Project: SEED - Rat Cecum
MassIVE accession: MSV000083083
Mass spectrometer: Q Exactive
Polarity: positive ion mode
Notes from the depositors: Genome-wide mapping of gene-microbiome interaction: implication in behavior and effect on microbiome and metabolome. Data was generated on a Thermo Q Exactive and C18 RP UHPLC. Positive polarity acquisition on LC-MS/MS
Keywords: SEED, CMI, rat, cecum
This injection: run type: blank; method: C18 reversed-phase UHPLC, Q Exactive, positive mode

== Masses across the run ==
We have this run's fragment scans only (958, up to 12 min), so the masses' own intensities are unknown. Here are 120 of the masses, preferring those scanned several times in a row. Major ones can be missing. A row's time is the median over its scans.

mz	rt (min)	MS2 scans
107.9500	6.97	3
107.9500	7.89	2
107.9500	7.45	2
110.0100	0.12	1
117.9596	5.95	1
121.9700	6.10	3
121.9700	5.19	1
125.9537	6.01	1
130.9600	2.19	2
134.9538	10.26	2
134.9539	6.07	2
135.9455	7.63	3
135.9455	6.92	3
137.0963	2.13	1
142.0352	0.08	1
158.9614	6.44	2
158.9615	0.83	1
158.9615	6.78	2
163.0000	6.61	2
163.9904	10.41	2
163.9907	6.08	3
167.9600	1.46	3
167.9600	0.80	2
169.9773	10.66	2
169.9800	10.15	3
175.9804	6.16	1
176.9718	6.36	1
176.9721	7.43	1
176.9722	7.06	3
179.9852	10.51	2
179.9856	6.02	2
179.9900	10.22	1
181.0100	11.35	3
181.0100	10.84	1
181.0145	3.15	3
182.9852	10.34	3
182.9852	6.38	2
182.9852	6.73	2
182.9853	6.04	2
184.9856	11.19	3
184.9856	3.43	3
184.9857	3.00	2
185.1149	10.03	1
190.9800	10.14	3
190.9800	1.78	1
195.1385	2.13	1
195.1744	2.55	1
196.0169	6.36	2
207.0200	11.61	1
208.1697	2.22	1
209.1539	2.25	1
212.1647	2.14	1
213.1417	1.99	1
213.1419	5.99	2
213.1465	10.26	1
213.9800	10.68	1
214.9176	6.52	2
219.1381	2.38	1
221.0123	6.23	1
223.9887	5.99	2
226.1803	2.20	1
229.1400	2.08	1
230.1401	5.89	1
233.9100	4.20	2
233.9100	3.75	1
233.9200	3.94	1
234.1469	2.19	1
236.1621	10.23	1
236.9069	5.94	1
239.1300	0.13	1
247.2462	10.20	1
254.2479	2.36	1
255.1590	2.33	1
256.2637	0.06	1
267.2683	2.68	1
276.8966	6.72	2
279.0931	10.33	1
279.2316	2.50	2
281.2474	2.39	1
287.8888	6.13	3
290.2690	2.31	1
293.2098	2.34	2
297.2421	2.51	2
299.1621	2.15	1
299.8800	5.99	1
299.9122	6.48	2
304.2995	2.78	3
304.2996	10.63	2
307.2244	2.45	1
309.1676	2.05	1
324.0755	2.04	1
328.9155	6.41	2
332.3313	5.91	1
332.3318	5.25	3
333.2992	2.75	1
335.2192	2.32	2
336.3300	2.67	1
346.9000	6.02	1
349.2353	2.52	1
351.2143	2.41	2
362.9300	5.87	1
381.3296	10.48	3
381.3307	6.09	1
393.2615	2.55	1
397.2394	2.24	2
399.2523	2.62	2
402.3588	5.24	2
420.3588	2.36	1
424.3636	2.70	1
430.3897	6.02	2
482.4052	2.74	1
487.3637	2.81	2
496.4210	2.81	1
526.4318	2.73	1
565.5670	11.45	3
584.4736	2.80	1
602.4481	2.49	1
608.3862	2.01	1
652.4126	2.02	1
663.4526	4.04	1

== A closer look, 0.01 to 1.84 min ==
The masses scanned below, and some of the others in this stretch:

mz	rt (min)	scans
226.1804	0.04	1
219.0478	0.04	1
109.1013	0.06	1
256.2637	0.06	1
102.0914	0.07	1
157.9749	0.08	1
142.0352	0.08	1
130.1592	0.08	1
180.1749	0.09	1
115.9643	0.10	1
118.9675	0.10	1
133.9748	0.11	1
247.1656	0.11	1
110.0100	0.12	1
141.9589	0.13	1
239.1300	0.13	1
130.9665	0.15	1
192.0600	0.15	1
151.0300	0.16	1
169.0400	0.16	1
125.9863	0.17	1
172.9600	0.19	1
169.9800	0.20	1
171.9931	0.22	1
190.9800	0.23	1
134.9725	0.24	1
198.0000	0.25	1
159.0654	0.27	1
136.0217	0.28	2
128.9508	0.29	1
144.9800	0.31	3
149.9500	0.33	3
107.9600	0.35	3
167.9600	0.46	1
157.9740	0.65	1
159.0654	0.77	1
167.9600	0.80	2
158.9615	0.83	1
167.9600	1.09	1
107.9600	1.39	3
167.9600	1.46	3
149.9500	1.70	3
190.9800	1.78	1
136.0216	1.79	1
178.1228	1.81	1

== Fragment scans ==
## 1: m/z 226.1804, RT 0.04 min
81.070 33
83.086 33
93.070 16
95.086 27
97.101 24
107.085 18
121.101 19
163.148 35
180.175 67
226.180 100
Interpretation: The ion is C13H24NO2+. (p = 1.00).
Assigned peaks:
- 226.180 = precursor
- 180.175 = C12H22N+ (CH2O2 lost)
- 163.148 = C12H19+ (CH5NO2 lost)
- 121.101 = C9H13+
- 107.085 = C8H11+
- 97.101 = C7H13+
- 95.086 = C7H11+
- 93.070 = C7H9+
- 83.086 = C6H11+
- 81.070 = C6H9+

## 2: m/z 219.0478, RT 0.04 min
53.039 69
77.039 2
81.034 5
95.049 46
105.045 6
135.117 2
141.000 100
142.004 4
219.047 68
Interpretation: [M+H]+ of C12H10O2S, probably Diphenylsulfone, O=S(=O)(c1ccccc1)c1ccccc1. (p = 0.88). Likely class: Benzene and substituted derivatives.
Assigned peaks:
- 219.047 = precursor
- 141.000 = C6H5O2S+ (C6H6 lost)
- 95.049 = C6H7O+
- 81.034 = C5H5O+
- 53.039 = C4H5+
Chance of each structure for C12H10O2S [M+H]+:
- Diphenylsulfone, O=S(=O)(c1ccccc1)c1ccccc1 (88%)
- something else (12%)

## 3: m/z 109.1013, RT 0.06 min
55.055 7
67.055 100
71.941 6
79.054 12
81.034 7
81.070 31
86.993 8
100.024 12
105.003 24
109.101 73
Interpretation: The ion is C8H13+. (p = 1.00).
Assigned peaks:
- 109.101 = precursor
- 81.070 = C6H9+ (C2H4 lost)
- 79.054 = C6H7+ (C2H6 lost)
- 67.055 = C5H7+ (C3H6 lost)
- 55.055 = C4H7+ (C4H6 lost)

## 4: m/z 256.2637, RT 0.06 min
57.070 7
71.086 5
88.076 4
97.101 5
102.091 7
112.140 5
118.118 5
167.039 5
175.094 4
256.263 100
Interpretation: Ion C16H34NO+, likely [M+H]+ of C16H33NO; structure open. (p = 0.82).
Assigned peaks:
- 256.263 = precursor
- 102.091 = C5H12NO+
- 97.101 = C7H13+
- 88.076 = C4H10NO+
- 71.086 = C5H11+
- 57.070 = C4H9+
Chance of each structure for C16H33NO [M+H]+:
- Palmitamide, CCCCCCCCCCCCCCCC(N)=O (23%)
- something else (77%)

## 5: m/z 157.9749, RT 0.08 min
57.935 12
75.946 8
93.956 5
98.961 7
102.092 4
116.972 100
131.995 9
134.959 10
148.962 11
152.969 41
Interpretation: Reads as inorganic or metal-containing ion. (p = 0.80)

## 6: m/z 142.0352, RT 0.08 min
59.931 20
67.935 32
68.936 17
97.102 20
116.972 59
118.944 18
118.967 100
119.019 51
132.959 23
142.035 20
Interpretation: Formula: undetermined. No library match.

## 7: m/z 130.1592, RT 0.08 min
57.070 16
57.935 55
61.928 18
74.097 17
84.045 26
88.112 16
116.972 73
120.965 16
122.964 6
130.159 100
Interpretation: The ion is C8H20N+. Much of the strong signal is not assigned to this ion.

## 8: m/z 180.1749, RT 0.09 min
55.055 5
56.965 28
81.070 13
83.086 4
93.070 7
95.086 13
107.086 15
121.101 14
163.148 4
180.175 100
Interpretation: The ion is C12H22N+. (p = 0.99).
Assigned peaks:
- 180.175 = precursor
- 163.148 = C12H19+ (NH3 lost)
- 121.101 = C9H13+ (C3H9N lost)
- 107.086 = C8H11+ (C4H11N lost)
- 95.086 = C7H11+ (C5H11N lost)
- 93.070 = C7H9+ (C5H13N lost)
- 83.086 = C6H11+ (C6H11N lost)
- 81.070 = C6H9+ (C6H13N lost)
- 55.055 = C4H7+

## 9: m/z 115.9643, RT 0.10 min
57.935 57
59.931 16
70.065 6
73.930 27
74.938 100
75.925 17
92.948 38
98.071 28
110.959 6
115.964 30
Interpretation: Reads as inorganic or metal-containing ion. (p = 0.80)

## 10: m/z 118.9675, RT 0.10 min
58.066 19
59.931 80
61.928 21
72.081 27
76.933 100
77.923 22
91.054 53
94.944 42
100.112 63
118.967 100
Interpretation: Reads as inorganic or metal-containing ion. (p = 0.80)

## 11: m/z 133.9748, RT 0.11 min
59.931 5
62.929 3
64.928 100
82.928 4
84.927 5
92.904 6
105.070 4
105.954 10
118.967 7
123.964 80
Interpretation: Reads as inorganic or metal-containing ion. (p = 0.80)

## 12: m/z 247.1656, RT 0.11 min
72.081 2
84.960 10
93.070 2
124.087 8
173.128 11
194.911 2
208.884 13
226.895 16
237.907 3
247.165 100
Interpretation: Formula: undetermined. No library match.

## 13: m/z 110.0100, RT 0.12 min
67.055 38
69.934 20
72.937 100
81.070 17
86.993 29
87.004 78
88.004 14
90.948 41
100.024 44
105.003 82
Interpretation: Likely magnesium adduct ion: MgC3H4NO2+. (p = 0.83)

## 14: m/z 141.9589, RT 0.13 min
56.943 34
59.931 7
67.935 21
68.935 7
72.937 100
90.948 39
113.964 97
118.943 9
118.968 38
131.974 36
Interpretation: Reads as inorganic or metal-containing ion. (p = 0.80)

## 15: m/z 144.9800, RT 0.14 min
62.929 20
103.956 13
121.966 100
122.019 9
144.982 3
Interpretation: Reads as inorganic or metal-containing ion. This scan alone may not settle the call. (p = 0.78)

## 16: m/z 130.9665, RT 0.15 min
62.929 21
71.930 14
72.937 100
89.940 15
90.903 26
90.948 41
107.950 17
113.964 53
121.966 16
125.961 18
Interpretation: Reads as inorganic or metal-containing ion. (p = 0.80)

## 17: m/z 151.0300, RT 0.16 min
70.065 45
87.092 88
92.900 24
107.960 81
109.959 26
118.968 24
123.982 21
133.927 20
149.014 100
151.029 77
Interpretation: Formula: undetermined. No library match.

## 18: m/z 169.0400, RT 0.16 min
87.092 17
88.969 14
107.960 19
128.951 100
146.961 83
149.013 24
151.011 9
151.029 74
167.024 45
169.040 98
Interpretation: Precursor loses H2O to 151.029. Formula: undetermined. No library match.

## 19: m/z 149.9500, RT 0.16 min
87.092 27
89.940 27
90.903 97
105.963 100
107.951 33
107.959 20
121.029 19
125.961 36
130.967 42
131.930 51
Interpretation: Reads as inorganic or metal-containing ion. (p = 0.80)

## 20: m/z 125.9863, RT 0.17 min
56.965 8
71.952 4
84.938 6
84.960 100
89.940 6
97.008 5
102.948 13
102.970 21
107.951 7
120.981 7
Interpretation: Reads as inorganic or metal-containing ion. (p = 0.80)

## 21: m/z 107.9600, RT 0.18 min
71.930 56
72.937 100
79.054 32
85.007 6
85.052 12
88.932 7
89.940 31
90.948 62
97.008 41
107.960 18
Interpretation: Reads as inorganic or metal-containing ion. (p = 0.80)

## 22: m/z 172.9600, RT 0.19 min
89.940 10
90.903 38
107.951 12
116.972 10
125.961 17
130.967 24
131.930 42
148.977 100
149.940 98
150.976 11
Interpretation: Reads as inorganic or metal-containing ion. (p = 0.80)

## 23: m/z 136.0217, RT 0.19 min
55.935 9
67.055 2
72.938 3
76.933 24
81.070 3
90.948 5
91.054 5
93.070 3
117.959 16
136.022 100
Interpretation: Reads as inorganic or metal-containing ion. (p = 0.80)

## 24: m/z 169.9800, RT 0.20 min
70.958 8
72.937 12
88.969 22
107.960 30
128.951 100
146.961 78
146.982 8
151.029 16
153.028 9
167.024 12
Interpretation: Reads as inorganic or metal-containing ion. (p = 0.80)

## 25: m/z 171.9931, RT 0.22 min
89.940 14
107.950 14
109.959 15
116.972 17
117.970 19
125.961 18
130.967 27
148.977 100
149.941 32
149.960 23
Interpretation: Reads as inorganic or metal-containing ion. (p = 0.80)

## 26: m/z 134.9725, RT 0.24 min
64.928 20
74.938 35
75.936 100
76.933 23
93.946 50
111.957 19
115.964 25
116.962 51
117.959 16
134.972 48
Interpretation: Reads as inorganic or metal-containing ion. (p = 0.80)

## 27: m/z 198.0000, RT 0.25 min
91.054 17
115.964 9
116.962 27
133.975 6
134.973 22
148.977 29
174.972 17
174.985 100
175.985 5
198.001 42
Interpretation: Reads as inorganic or metal-containing ion. (p = 0.80)

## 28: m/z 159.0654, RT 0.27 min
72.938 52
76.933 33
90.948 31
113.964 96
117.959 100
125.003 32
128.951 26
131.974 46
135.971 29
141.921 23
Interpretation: Reads as inorganic or metal-containing ion. This scan alone may not settle the call. (p = 0.78)

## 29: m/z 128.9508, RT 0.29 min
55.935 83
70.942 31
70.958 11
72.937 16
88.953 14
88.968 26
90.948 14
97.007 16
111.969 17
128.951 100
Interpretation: Reads as inorganic or metal-containing ion. (p = 0.80)

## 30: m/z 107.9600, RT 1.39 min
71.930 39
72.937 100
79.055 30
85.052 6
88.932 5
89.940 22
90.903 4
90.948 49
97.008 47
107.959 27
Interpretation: Reads as inorganic or metal-containing ion. (p = 0.80)

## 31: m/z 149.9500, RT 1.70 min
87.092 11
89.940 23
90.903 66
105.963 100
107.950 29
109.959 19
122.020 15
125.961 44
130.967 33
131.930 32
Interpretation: Reads as inorganic or metal-containing ion. (p = 0.80)

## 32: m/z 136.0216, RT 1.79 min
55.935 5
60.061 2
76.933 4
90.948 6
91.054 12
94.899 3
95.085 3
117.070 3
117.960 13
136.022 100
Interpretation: Reads as inorganic or metal-containing ion. (p = 0.80)

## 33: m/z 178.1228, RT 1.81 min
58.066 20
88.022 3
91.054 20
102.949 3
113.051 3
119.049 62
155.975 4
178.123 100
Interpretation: The ion is C11H16NO+. (p = 1.00). Likely class: Benzene and substituted derivatives.
Assigned peaks:
- 178.123 = precursor
- 119.049 = C8H7O+ (C3H9N lost)
- 91.054 = C7H7+ (C4H9NO lost)
- 58.066 = C3H8N+
Chance of each structure for C11H16NO [M]+:
- (3-formylphenyl)methyl-trimethylazanium, C[N+](C)(C)Cc1cccc(C=O)c1 (18%)
- (2-formylphenyl)methyl-trimethylazanium, C[N+](C)(C)Cc1ccccc1C=O (18%)
- trimethyl(phenacyl)azanium, C[N+](C)(C)CC(=O)c1ccccc1 (16%)
- (4-formylphenyl)methyl-trimethylazanium, C[N+](C)(C)Cc1ccc(C=O)cc1 (4%)
- something else (44%)

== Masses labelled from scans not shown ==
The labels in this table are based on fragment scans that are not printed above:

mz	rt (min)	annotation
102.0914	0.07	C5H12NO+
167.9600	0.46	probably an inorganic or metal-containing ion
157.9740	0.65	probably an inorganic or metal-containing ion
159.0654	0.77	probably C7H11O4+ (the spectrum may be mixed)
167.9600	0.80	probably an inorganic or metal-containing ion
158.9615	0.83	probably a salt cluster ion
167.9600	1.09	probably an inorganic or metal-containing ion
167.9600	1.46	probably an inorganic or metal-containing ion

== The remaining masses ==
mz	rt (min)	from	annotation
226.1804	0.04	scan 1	C13H24NO2+
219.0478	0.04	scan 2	likely Diphenylsulfone, C12H10O2S [M+H]+, usually a lab contaminant
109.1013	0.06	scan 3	C8H13+
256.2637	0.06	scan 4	probably C16H33NO [M+H]+
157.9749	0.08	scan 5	probably an inorganic or metal-containing ion
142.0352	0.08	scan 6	no label
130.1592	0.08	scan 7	probably C8H20N+ (the spectrum may be mixed)
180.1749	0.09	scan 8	C12H22N+
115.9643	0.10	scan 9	probably an inorganic or metal-containing ion
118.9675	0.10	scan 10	probably an inorganic or metal-containing ion
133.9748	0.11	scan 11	probably an inorganic or metal-containing ion
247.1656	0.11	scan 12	no label
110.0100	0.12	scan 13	probably a magnesium adduct ion
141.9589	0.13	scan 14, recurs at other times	probably an inorganic or metal-containing ion (perhaps background, or a peak's tail)
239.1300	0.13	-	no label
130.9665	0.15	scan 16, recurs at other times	probably an inorganic or metal-containing ion (perhaps background, or a peak's tail)
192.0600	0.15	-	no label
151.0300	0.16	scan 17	no label
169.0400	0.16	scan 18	no label
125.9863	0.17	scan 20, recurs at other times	probably an inorganic or metal-containing ion (perhaps background, or a peak's tail)
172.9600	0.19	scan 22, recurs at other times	probably an inorganic or metal-containing ion (perhaps background, or a peak's tail)
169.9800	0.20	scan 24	probably an inorganic or metal-containing ion
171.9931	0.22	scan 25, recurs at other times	probably an inorganic or metal-containing ion (perhaps background, or a peak's tail)
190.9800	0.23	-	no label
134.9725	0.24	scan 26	probably an inorganic or metal-containing ion
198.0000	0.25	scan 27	probably an inorganic or metal-containing ion
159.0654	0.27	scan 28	probably an inorganic or metal-containing ion
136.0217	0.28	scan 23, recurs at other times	probably an inorganic or metal-containing ion (perhaps background, or a peak's tail)
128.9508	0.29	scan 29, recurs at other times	probably an inorganic or metal-containing ion (perhaps background, or a peak's tail)
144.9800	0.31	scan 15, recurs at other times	probably an inorganic or metal-containing ion (perhaps background, or a peak's tail)
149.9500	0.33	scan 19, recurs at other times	probably an inorganic or metal-containing ion (perhaps background, or a peak's tail)
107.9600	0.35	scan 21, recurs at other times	probably an inorganic or metal-containing ion (perhaps background, or a peak's tail)
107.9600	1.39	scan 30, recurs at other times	probably an inorganic or metal-containing ion (perhaps background, or a peak's tail)
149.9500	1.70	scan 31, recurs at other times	probably an inorganic or metal-containing ion (perhaps background, or a peak's tail)
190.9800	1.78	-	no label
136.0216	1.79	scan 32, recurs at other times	probably an inorganic or metal-containing ion (perhaps background, or a peak's tail)
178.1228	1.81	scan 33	C11H16NO+